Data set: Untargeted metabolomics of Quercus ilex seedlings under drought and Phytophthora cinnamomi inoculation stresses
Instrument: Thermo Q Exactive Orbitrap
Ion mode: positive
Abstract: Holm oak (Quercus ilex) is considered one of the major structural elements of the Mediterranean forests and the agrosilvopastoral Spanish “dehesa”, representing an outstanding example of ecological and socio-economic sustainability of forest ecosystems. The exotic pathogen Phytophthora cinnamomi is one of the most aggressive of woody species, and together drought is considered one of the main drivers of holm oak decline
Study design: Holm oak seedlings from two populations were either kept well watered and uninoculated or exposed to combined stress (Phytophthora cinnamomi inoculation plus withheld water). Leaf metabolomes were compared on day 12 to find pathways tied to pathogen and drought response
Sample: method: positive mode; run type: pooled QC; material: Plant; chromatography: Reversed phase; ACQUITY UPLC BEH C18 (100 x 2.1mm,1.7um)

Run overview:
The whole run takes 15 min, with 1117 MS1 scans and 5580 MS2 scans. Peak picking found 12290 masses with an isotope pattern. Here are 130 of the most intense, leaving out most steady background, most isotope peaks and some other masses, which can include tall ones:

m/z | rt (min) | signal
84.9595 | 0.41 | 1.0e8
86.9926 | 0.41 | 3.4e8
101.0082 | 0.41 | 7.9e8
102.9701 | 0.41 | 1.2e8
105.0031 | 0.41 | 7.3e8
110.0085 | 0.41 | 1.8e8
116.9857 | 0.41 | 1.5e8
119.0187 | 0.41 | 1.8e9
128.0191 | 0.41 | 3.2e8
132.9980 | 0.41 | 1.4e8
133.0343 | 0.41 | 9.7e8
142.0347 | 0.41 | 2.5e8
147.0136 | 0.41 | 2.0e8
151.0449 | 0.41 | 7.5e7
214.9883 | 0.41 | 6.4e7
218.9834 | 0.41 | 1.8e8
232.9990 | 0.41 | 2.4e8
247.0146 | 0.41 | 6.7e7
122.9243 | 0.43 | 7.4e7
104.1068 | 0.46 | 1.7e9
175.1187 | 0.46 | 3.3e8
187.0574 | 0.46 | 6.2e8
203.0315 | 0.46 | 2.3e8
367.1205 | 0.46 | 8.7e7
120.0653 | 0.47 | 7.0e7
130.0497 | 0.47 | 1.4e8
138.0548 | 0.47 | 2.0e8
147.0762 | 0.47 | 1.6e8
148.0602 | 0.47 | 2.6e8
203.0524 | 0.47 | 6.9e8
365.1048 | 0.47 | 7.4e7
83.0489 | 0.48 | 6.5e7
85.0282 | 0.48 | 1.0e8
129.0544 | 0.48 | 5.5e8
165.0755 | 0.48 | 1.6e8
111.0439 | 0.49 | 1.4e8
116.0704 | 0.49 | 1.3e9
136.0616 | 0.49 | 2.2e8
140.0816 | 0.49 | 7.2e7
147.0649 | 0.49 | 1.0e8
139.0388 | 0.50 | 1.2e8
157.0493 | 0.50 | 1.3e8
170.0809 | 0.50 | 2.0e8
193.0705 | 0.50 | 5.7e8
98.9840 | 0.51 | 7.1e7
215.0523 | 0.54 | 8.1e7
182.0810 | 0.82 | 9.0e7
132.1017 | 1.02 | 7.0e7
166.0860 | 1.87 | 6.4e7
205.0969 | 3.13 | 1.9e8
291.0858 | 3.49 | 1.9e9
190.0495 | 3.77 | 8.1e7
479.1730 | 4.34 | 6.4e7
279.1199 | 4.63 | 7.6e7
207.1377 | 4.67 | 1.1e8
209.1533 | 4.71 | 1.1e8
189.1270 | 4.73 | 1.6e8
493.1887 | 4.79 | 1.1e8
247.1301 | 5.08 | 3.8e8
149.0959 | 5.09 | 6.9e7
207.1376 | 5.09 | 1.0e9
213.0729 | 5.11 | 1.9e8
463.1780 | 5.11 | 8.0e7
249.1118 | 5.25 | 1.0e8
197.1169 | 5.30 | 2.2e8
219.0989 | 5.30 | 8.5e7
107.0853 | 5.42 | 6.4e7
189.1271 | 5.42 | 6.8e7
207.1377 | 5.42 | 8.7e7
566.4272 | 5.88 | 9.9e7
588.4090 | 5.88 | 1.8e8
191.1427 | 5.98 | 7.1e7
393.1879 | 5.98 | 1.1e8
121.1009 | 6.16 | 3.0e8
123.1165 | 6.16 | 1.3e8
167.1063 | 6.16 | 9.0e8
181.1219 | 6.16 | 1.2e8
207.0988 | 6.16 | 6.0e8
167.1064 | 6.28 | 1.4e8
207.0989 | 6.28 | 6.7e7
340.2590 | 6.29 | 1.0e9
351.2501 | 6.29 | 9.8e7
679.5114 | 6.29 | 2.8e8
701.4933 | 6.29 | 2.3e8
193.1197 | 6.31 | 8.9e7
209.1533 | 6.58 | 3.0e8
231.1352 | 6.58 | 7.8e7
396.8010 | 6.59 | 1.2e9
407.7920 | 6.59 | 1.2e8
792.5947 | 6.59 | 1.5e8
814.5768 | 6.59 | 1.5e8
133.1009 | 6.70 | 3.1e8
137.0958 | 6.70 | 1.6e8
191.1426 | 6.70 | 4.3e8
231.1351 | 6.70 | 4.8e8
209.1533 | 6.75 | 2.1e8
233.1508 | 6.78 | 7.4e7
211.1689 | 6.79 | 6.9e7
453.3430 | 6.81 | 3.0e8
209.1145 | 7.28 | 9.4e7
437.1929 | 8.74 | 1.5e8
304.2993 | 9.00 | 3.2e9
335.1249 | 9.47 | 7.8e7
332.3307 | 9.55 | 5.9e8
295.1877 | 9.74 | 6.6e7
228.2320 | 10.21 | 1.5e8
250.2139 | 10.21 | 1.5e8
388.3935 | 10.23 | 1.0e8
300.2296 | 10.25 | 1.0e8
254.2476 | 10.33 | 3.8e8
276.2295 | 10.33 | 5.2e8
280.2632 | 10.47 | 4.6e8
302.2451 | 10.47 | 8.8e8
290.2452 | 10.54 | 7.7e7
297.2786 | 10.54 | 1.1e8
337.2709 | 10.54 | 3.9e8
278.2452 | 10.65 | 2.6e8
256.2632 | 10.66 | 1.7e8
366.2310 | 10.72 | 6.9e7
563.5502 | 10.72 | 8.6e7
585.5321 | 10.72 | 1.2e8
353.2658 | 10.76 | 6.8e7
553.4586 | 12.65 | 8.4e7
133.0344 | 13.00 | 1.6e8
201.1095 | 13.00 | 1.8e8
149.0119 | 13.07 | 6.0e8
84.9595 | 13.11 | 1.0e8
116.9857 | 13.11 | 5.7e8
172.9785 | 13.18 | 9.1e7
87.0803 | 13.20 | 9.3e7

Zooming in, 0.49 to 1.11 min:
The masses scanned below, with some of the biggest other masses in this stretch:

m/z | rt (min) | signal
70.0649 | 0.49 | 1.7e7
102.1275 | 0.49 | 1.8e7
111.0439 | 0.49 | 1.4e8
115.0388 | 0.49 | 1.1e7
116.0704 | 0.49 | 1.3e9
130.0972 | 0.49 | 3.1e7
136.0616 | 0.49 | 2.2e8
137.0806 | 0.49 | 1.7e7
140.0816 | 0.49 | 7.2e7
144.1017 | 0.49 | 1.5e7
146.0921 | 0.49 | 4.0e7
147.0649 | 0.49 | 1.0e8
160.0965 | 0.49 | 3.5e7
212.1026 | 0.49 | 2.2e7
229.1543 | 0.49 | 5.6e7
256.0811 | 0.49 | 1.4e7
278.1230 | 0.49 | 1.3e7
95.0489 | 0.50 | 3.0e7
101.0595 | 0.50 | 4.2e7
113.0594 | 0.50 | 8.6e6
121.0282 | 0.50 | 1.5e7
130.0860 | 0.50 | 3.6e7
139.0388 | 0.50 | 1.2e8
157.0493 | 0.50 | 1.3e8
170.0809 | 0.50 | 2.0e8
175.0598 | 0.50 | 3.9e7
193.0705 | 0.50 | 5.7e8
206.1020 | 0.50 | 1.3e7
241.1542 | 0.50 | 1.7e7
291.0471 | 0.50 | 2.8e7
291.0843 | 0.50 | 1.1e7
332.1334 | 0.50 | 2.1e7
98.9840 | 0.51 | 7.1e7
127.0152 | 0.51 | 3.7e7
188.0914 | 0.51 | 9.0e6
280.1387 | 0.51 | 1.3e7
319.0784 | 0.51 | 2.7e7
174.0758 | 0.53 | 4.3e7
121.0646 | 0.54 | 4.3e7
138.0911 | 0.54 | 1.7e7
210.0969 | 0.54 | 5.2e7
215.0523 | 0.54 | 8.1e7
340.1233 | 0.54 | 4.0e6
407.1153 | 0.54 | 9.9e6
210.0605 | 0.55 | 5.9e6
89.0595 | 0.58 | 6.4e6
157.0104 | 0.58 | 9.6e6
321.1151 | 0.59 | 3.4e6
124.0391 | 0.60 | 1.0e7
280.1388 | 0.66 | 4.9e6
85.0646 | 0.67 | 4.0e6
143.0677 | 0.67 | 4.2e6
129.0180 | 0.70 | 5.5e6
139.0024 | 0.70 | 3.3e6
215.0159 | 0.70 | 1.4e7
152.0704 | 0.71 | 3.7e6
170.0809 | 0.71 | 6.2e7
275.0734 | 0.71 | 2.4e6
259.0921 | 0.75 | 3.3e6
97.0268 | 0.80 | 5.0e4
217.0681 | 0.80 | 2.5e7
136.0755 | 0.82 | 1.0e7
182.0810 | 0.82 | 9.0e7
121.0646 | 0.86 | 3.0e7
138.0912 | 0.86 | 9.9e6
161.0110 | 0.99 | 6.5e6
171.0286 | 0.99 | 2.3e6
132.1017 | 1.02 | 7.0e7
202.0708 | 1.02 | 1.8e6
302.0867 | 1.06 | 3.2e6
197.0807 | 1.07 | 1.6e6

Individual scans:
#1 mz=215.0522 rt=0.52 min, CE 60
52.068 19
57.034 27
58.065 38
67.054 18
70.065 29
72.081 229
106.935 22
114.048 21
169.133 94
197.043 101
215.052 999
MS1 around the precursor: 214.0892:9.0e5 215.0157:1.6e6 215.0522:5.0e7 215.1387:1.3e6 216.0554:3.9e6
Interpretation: Losses from the precursor: H2O to 197.043. Fragments with one fitting formula: 57.034 C3H5O+. No confident formula. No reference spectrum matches.

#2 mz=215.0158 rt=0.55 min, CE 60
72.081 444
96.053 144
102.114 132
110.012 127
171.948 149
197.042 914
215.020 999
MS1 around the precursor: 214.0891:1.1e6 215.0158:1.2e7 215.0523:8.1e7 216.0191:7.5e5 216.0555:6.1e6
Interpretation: The ion is C6H8NaO7+. Another ion of the same compound would help confirm this. The spectrum may be mixed.

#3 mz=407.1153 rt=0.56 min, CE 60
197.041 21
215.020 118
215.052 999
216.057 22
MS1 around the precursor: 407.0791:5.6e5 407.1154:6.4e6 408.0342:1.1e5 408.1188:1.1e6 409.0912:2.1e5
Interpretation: Tentatively Quinic acid, O=C(O)C1(O)CC(O)C(O)C(O)C1 or a related isomer (C7H12O6, [2M+Na]+). Another ion of the same compound would help confirm this.
Peaks: 215.052: C7H12NaO6+

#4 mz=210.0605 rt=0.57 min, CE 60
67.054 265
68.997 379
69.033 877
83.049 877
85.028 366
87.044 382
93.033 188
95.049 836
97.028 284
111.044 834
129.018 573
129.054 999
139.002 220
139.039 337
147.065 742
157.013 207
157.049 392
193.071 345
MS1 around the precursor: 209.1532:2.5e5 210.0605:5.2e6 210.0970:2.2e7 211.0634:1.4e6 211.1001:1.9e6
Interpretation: Tentative: Citric acid (C6H8O7, [M+NH4]+), O=C(O)CC(O)(CC(=O)O)C(=O)O, or a close isomer. Class: Organic acids and derivatives > Carboxylic acids and derivatives.
Peaks: 157.013: C6H5O5+; 129.018: C5H5O4+; 97.028: C5H5O2+; 85.028: C4H5O2+; 83.049: C5H7O+; 69.033: C4H5O+; 68.997: C3HO2+; 67.054: C5H7+

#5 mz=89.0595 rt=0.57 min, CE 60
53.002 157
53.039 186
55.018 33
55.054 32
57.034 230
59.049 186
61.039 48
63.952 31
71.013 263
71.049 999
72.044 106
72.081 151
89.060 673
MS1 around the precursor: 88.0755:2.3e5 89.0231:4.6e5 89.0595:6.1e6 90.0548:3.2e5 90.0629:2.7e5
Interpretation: C4H9O2+; most likely C4H8O2 as [M+H]+. No structure assigned.
Candidates for C4H8O2 [M+H]+, with the chance of each: isobutanoate, CC(C)C(=O)O: 0.35; 2-hydroxy-2-methylpropanal, CC(C)(O)C=O: 0.06; 1-Hydroxybutan-2-one, CCC(=O)CO: 0.05; but-2-ene-1,4-diol, OCC=CCO: 0.04; 1,4-Dioxane, C1COCCO1: 0.03; other: 0.47
Peaks: 89.060: C4H9O2+ (precursor); 71.049: C4H7O+; 59.049: C3H7O+; 57.034: C3H5O+; 53.039: C4H5+

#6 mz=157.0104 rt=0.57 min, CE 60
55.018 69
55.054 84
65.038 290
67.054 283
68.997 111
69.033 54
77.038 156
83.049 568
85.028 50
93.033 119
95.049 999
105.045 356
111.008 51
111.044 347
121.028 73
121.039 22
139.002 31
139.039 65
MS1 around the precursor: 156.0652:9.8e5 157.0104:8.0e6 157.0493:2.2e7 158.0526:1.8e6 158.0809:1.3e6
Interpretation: Fragments with one fitting formula: 85.028 C4H5O2+, 55.018 C3H3O+. No confident formula. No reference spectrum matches. The spectrum may be mixed.

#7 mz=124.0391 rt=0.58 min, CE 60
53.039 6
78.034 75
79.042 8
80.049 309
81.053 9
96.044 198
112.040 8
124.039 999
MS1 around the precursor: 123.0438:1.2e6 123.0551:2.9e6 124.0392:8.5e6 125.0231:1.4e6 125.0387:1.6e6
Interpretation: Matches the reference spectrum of nicotinic acid. Formula C6H5NO2, ion [M+H]+, structure O=C(O)c1cccnc1. Alternative with the same formula: Isonicotinic acid (O=C(O)c1ccncc1). Class: Organoheterocyclic compounds / Pyridines and derivatives.
Peaks: 124.039: C6H6NO2+ (precursor); 96.044: C5H6NO+; 80.049: C5H6N+; 78.034: C5H4N+; 53.039: C4H5+

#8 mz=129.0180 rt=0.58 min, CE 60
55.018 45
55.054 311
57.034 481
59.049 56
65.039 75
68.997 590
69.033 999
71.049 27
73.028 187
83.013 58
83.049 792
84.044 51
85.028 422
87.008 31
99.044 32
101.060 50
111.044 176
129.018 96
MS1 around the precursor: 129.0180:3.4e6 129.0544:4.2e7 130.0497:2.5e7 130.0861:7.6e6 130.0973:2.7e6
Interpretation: The ion is C5H5O4+. Possibly formed in the source.
Peaks: 129.018: C5H5O4+ (precursor); 85.028: C4H5O2+; 83.013: C4H3O2+; 73.028: C3H5O2+; 68.997: C3HO2+; 57.034: C3H5O+; 55.018: C3H3O+

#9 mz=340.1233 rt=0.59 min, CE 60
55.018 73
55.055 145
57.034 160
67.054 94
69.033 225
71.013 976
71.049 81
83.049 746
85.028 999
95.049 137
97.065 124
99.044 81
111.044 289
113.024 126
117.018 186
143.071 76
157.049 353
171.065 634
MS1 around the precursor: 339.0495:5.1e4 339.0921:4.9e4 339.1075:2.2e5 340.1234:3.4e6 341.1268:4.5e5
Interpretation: Tentative composition C12H22NO10+.
Peaks: 171.065: C8H11O4+; 157.049: C7H9O4+; 143.071: C7H11O3+; 117.018: C4H5O4+; 113.024: C5H5O3+; 111.044: C6H7O2+; 99.044: C5H7O2+; 97.065: C6H9O+; 95.049: C6H7O+; 85.028: C4H5O2+; 83.049: C5H7O+; 71.049: C4H7O+; 71.013: C3H3O2+; 69.033: C4H5O+; 67.054: C5H7+; 57.034: C3H5O+; 55.055: C4H7+; 55.018: C3H3O+

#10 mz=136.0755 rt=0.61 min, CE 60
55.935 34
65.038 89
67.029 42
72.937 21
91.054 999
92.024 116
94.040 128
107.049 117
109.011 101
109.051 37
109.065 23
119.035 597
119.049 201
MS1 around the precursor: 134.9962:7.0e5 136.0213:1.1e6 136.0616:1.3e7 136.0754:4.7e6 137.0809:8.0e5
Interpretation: The ion is C8H10NO+. Possibly formed in the source.
Peaks: 119.049: C8H7O+; 107.049: C7H7O+; 91.054: C7H7+; 65.038: C5H5+

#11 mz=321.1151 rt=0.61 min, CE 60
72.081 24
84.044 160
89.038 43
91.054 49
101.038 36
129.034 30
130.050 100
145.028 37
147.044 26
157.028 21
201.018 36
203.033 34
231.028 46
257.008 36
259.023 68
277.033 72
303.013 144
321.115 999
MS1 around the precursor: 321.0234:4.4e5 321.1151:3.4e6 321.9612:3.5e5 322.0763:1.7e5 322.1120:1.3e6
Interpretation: Fragments with one fitting formula: 130.050 C5H8NO3+, 101.038 C8H5+, 91.054 C7H7+, 89.038 C7H5+, 84.044 C4H6NO+, 72.081 C4H10N+. No confident formula. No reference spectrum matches.

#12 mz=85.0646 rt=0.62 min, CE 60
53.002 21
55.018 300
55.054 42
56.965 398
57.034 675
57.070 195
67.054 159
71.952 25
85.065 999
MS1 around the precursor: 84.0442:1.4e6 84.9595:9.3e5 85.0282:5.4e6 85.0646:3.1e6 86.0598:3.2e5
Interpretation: C5H9O+; most likely C5H8O as [M+H]+. No structure assigned. The spectrum may be mixed.
Candidates, with the chance of each: Cyclopentanone, O=C1CCCC1 as [M+H]+: 0.06; 4-pentenal, C=CCCC=O as [M+H]+: 0.05; 3-Hydroxy-2-pentanone, CCC(O)C(C)=O as [M+H-H2O]+: 0.05; other: 0.84
Peaks: 85.065: C5H9O+ (precursor); 67.054: C5H7+; 57.070: C4H9+; 57.034: C3H5O+; 55.054: C4H7+; 55.018: C3H3O+

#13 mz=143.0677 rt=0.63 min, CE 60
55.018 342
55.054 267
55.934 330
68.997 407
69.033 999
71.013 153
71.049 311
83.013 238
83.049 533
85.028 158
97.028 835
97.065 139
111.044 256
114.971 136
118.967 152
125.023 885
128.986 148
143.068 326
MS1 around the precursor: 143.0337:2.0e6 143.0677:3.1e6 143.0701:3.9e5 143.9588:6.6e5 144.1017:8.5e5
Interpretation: Fragments with one fitting formula: 97.028 C5H5O2+, 85.028 C4H5O2+, 83.013 C4H3O2+, 71.049 C4H7O+, 71.013 C3H3O2+, 69.033 C4H5O+. No confident formula. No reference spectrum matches.

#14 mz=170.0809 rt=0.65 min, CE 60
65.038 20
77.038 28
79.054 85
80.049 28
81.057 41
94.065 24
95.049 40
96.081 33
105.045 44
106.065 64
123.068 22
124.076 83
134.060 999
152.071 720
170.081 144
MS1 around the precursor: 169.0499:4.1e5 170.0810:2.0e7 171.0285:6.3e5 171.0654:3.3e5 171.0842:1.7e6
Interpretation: [M+H]+, C8H11NO3, Cc1ncc(CO)c(CO)c1O, pyridoxine [level 2]. Compound class: Organoheterocyclic compounds / Pyridines and derivatives.
Peaks: 170.081: C8H12NO3+ (precursor); 152.071: C8H10NO2+; 134.060: C8H8NO+; 124.076: C7H10NO+; 106.065: C7H8N+; 96.081: C6H10N+; 94.065: C6H8N+; 80.049: C5H6N+; 79.054: C6H7+; 77.038: C6H5+

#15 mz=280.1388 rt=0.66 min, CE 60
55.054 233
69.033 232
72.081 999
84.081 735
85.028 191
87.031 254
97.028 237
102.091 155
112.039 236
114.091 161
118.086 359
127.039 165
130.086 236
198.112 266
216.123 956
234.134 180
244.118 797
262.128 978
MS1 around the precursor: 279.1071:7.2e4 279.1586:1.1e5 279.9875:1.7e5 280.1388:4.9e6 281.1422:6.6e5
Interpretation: Level 3: related to the [M+H]+ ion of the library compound, CC(C)(C)C(N)C(=O)OCC(=O)C(O)C(O)C(O)CO, with -CH2 (-14.0157 Da). 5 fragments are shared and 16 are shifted. Formula C11H21NO7, [M+H]+. The link is tentative.
Peaks: 262.128: C11H20NO6+; 244.118: C11H18NO5+; 234.134: C10H20NO5+; 216.123: C10H18NO4+; 198.112: C10H16NO3+; 130.086: C6H12NO2+; 118.086: C5H12NO2+; 114.091: C6H12NO+; 102.091: C5H12NO+; 97.028: C5H5O2+; 85.028: C4H5O2+; 84.081: C5H10N+; 72.081: C4H10N+; 55.054: C4H7+

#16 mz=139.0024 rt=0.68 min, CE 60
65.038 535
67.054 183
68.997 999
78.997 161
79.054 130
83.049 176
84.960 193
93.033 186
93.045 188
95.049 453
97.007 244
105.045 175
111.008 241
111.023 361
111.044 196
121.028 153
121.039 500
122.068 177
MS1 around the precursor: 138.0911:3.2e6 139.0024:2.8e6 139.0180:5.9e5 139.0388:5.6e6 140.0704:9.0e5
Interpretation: Tentative composition C6H3O4+. Some main peaks are unassigned, so the spectrum may be mixed. The spectrum may be mixed.

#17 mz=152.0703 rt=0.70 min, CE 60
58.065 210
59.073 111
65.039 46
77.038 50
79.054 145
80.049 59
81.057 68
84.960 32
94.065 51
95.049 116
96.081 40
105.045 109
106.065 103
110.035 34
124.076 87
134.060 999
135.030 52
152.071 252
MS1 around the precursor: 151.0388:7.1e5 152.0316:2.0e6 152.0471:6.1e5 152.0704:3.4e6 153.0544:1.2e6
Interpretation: Elutes with scan 14, and the two masses fit one molecule, C8H11NO3, as [M+H]+ there and [M+H-H2O]+ here. So this ion is probably C8H10NO2+.
Peaks: 152.071: C8H10NO2+ (precursor); 134.060: C8H8NO+; 124.076: C7H10NO+; 106.065: C7H8N+; 96.081: C6H10N+; 95.049: C6H7O+; 94.065: C6H8N+; 80.049: C5H6N+; 79.054: C6H7+; 77.038: C6H5+; 65.039: C5H5+

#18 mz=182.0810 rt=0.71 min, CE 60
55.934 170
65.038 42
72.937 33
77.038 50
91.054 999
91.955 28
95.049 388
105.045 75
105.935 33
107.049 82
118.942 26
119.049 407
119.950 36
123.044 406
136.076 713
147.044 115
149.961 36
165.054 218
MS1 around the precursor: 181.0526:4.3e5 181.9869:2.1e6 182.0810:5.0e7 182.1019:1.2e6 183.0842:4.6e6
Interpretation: [M+H]+ of Tyrosine (C9H11NO3); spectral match. NC(Cc1ccc(O)cc1)C(=O)O. (Organic acids and derivatives > Carboxylic acids and derivatives).
Peaks: 165.054: C9H9O3+; 147.044: C9H7O2+; 136.076: C8H10NO+ tyrosine immonium; 123.044: C7H7O2+; 119.049: C8H7O+; 107.049: C7H7O+ hydroxybenzyl; 95.049: C6H7O+ from *c1ccc(O)cc1; 91.054: C7H7+ benzyl/tropylium; 77.038: C6H5+ phenyl; 65.038: C5H5+

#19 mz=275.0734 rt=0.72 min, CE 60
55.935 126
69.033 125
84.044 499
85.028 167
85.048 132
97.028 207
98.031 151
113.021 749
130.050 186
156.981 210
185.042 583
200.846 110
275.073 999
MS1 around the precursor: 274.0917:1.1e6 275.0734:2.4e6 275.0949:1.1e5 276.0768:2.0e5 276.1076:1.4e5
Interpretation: C9H16NaO8+; most likely C9H16O8 as [M+Na]+. No structure assigned.
Peaks: 275.073: C9H16NaO8+ (precursor); 185.042: C6H10NaO5+; 113.021: C3H6NaO3+; 97.028: C5H5O2+; 85.028: C4H5O2+; 69.033: C4H5O+

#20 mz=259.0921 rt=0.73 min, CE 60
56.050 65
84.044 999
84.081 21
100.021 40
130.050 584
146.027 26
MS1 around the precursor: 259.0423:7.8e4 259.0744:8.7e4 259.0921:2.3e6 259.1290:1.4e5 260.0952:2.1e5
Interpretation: The ion is C10H15N2O6+. Class: Carboxylic acids and derivatives.
Peaks: 130.050: C5H8NO3+; 84.044: C4H6NO+; 56.050: C3H6N+

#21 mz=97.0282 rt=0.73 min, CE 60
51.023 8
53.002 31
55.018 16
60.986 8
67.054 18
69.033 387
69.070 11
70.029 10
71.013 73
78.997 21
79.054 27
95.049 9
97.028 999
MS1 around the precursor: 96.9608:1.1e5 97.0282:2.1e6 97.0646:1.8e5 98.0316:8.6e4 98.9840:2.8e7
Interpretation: The ion is C5H5O2+.
Peaks: 97.028: C5H5O2+ (precursor); 71.013: C3H3O2+; 69.033: C4H5O+; 55.018: C3H3O+; 53.002: C3HO+

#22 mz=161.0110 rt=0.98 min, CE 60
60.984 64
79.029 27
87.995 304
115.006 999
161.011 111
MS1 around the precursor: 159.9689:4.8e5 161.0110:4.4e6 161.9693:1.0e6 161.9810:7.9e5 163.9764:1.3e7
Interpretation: C5H6ClN2O2+; most likely C5H5ClN2O2 as [M+H]+. No structure assigned.
Candidates for C5H5ClN2O2 [M+H]+, with the chance of each: 2-(4-chloropyrazol-1-yl)acetic acid, O=C(O)Cn1cc(Cl)cn1: 0.12; 2-(4-chloro-1H-imidazol-5-yl)acetic acid, O=C(O)Cc1[nH]cnc1Cl: 0.07; other: 0.81
Peaks: 161.011: C5H6ClN2O2+ (precursor); 115.006: C4H4ClN2+; 87.995: C3H3ClN+; 60.984: C2H2Cl+

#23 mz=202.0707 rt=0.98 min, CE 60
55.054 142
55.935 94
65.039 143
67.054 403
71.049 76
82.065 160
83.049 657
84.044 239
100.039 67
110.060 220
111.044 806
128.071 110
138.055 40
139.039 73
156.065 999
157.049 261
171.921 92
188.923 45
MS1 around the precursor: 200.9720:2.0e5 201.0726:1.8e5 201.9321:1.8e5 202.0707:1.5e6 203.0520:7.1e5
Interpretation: The ion is C8H12NO5+.
Peaks: 157.049: C7H9O4+; 156.065: C7H10NO3+; 139.039: C7H7O3+; 128.071: C6H10NO2+; 111.044: C6H7O2+; 110.060: C6H8NO+; 100.039: C4H6NO2+; 84.044: C4H6NO+; 83.049: C5H7O+; 82.065: C5H8N+; 71.049: C4H7O+; 67.054: C5H7+; 65.039: C5H5+; 55.054: C4H7+

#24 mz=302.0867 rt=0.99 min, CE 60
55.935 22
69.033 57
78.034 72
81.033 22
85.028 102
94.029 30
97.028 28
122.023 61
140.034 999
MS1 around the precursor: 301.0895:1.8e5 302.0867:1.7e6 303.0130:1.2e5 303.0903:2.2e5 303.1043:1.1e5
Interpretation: The ion is C12H16NO8+.
Peaks: 140.034: C6H6NO3+; 122.023: C6H4NO2+; 85.028: C4H5O2+; 78.034: C5H4N+; 69.033: C4H5O+

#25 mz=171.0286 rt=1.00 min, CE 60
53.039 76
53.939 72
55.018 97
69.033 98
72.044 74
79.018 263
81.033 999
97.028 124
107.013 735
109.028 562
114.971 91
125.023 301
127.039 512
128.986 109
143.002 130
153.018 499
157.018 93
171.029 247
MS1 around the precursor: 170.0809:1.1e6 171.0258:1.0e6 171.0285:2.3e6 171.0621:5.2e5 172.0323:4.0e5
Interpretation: Formula C7H6O5, ion [M+H]+. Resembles Gallic acid (C(=O)(O)c1cc(O)c(O)c(O)c1) but not peak for peak; possibly an isomer. Belongs to Benzenoids > Benzene and substituted derivatives.
Peaks: 171.029: C7H7O5+ (precursor); 153.018: C7H5O4+; 127.039: C6H7O3+; 125.023: C6H5O3+; 109.028: C6H5O2+; 97.028: C5H5O2+; 81.033: C5H5O+; 79.018: C5H3O+; 69.033: C4H5O+; 55.018: C3H3O+; 53.039: C4H5+

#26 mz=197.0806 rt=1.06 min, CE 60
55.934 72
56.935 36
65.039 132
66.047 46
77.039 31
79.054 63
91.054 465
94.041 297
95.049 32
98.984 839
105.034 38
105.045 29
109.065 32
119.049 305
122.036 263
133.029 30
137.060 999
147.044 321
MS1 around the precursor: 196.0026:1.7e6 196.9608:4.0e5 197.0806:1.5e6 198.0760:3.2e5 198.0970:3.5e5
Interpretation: The ion is C10H13O4+.
Candidates for C10H12O4 [M+H]+, with the chance of each: 4-[(E)-2-hydroxyethenyl]-2,6-dimethoxyphenol, COc1cc(C=CO)cc(OC)c1O: 0.12; COC=Cc1cc(O)c(O)c(OC)c1 (in silico): 0.03; other: 0.85
Peaks: 147.044: C9H7O2+; 137.060: C8H9O2+; 122.036: C7H6O2+•; 119.049: C8H7O+; 94.041: C6H6O+•; 91.054: C7H7+; 79.054: C6H7+; 65.039: C5H5+

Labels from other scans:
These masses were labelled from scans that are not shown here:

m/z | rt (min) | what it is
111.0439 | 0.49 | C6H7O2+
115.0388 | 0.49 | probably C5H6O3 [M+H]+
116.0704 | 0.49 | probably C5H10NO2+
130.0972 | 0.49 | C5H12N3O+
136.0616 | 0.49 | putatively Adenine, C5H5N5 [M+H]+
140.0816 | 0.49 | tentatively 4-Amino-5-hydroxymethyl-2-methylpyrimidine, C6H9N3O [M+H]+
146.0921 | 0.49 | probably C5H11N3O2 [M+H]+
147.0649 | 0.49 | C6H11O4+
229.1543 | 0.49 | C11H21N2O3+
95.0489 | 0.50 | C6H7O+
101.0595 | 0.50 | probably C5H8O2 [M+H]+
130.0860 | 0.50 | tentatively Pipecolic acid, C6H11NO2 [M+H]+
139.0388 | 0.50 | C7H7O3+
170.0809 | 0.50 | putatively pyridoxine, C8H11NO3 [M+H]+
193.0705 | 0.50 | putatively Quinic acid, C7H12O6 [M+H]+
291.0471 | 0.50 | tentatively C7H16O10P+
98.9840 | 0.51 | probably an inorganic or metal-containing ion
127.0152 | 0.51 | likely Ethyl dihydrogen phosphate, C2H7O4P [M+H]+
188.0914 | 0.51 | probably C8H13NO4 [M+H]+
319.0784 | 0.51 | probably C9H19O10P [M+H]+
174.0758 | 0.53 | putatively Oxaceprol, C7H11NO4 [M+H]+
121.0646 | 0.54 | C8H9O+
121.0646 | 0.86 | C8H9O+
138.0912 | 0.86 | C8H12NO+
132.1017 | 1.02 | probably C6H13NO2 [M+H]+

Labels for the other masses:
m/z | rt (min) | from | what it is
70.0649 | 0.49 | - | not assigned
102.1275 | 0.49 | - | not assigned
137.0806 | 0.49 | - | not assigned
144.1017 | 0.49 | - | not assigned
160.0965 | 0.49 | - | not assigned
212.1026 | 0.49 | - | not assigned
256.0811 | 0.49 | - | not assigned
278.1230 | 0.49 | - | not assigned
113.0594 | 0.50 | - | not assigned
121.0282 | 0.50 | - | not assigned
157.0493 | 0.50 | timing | probably [M+H-2H2O]+ of the molecule that gives 193.0705 (putatively Quinic acid)
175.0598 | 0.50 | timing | probably [M+H-H2O]+ of the molecule that gives 193.0705 (putatively Quinic acid)
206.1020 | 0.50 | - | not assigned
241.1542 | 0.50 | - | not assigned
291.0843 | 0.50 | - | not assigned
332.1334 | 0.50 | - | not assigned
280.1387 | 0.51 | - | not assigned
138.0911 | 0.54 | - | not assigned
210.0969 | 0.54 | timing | probably [M+NH4]+ of the molecule that gives 407.1153 (tentatively Quinic acid or an isomer)
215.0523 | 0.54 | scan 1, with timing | probably [M+Na]+ of the molecule that gives 407.1153 (tentatively Quinic acid or an isomer)
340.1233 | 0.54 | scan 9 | tentatively C12H22NO10+
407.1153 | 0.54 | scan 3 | tentatively Quinic acid or an isomer, C7H12O6 [2M+Na]+
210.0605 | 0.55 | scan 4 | tentatively Citric acid or an isomer, C6H8O7 [M+NH4]+
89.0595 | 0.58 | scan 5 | probably C4H8O2 [M+H]+
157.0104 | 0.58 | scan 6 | not assigned
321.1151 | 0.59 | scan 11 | not assigned
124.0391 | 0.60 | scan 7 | putatively nicotinic acid or an isomer, C6H5NO2 [M+H]+
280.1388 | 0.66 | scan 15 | probably C11H21NO7 [M+H]+
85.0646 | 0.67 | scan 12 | probably C5H8O [M+H]+ (the spectrum may be mixed)
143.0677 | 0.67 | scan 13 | not assigned
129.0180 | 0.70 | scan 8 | C5H5O4+
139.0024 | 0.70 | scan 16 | tentatively C6H3O4+ (the spectrum may be mixed)
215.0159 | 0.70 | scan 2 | probably C6H8NaO7+ (the spectrum may be mixed)
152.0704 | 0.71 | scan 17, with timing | probably [M+H-H2O]+ of the molecule that gives 170.0809 (putatively pyridoxine)
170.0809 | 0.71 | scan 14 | putatively pyridoxine, C8H11NO3 [M+H]+
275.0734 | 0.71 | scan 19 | probably C9H16O8 [M+Na]+
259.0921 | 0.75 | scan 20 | C10H15N2O6+
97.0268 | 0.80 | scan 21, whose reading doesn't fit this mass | not assigned
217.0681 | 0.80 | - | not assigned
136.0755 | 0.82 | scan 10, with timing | C8H10NO+, probably an in-source fragment of the molecule that gives 182.0810 (putatively Tyrosine)
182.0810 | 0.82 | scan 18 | putatively Tyrosine, C9H11NO3 [M+H]+
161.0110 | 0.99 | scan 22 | probably C5H5ClN2O2 [M+H]+
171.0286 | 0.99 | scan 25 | tentatively Gallic acid or an isomer, C7H6O5 [M+H]+
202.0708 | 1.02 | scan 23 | C8H12NO5+
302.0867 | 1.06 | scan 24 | C12H16NO8+
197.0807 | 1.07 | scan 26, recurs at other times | C10H13O4+ (perhaps background, or a peak's tail)

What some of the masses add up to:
- At 0.50 min, 3 masses probably come from one molecule, putatively Quinic acid (C7H12O6): 193.0705 [M+H]+, 175.0598 [M+H-H2O]+ and 157.0493 [M+H-2H2O]+.
- At 0.54 min, 3 masses probably come from one molecule, tentatively Quinic acid or an isomer (C7H12O6): 407.1153 [2M+Na]+, 215.0523 [M+Na]+ and 210.0969 [M+NH4]+.
- At 0.71 min, 2 masses probably come from one molecule, putatively pyridoxine (C8H11NO3): 170.0809 [M+H]+ and 152.0704 [M+H-H2O]+.
- At 0.82 min, 2 masses probably come from one molecule, putatively Tyrosine (C9H11NO3): 182.0810 [M+H]+ and 136.0755 fragment.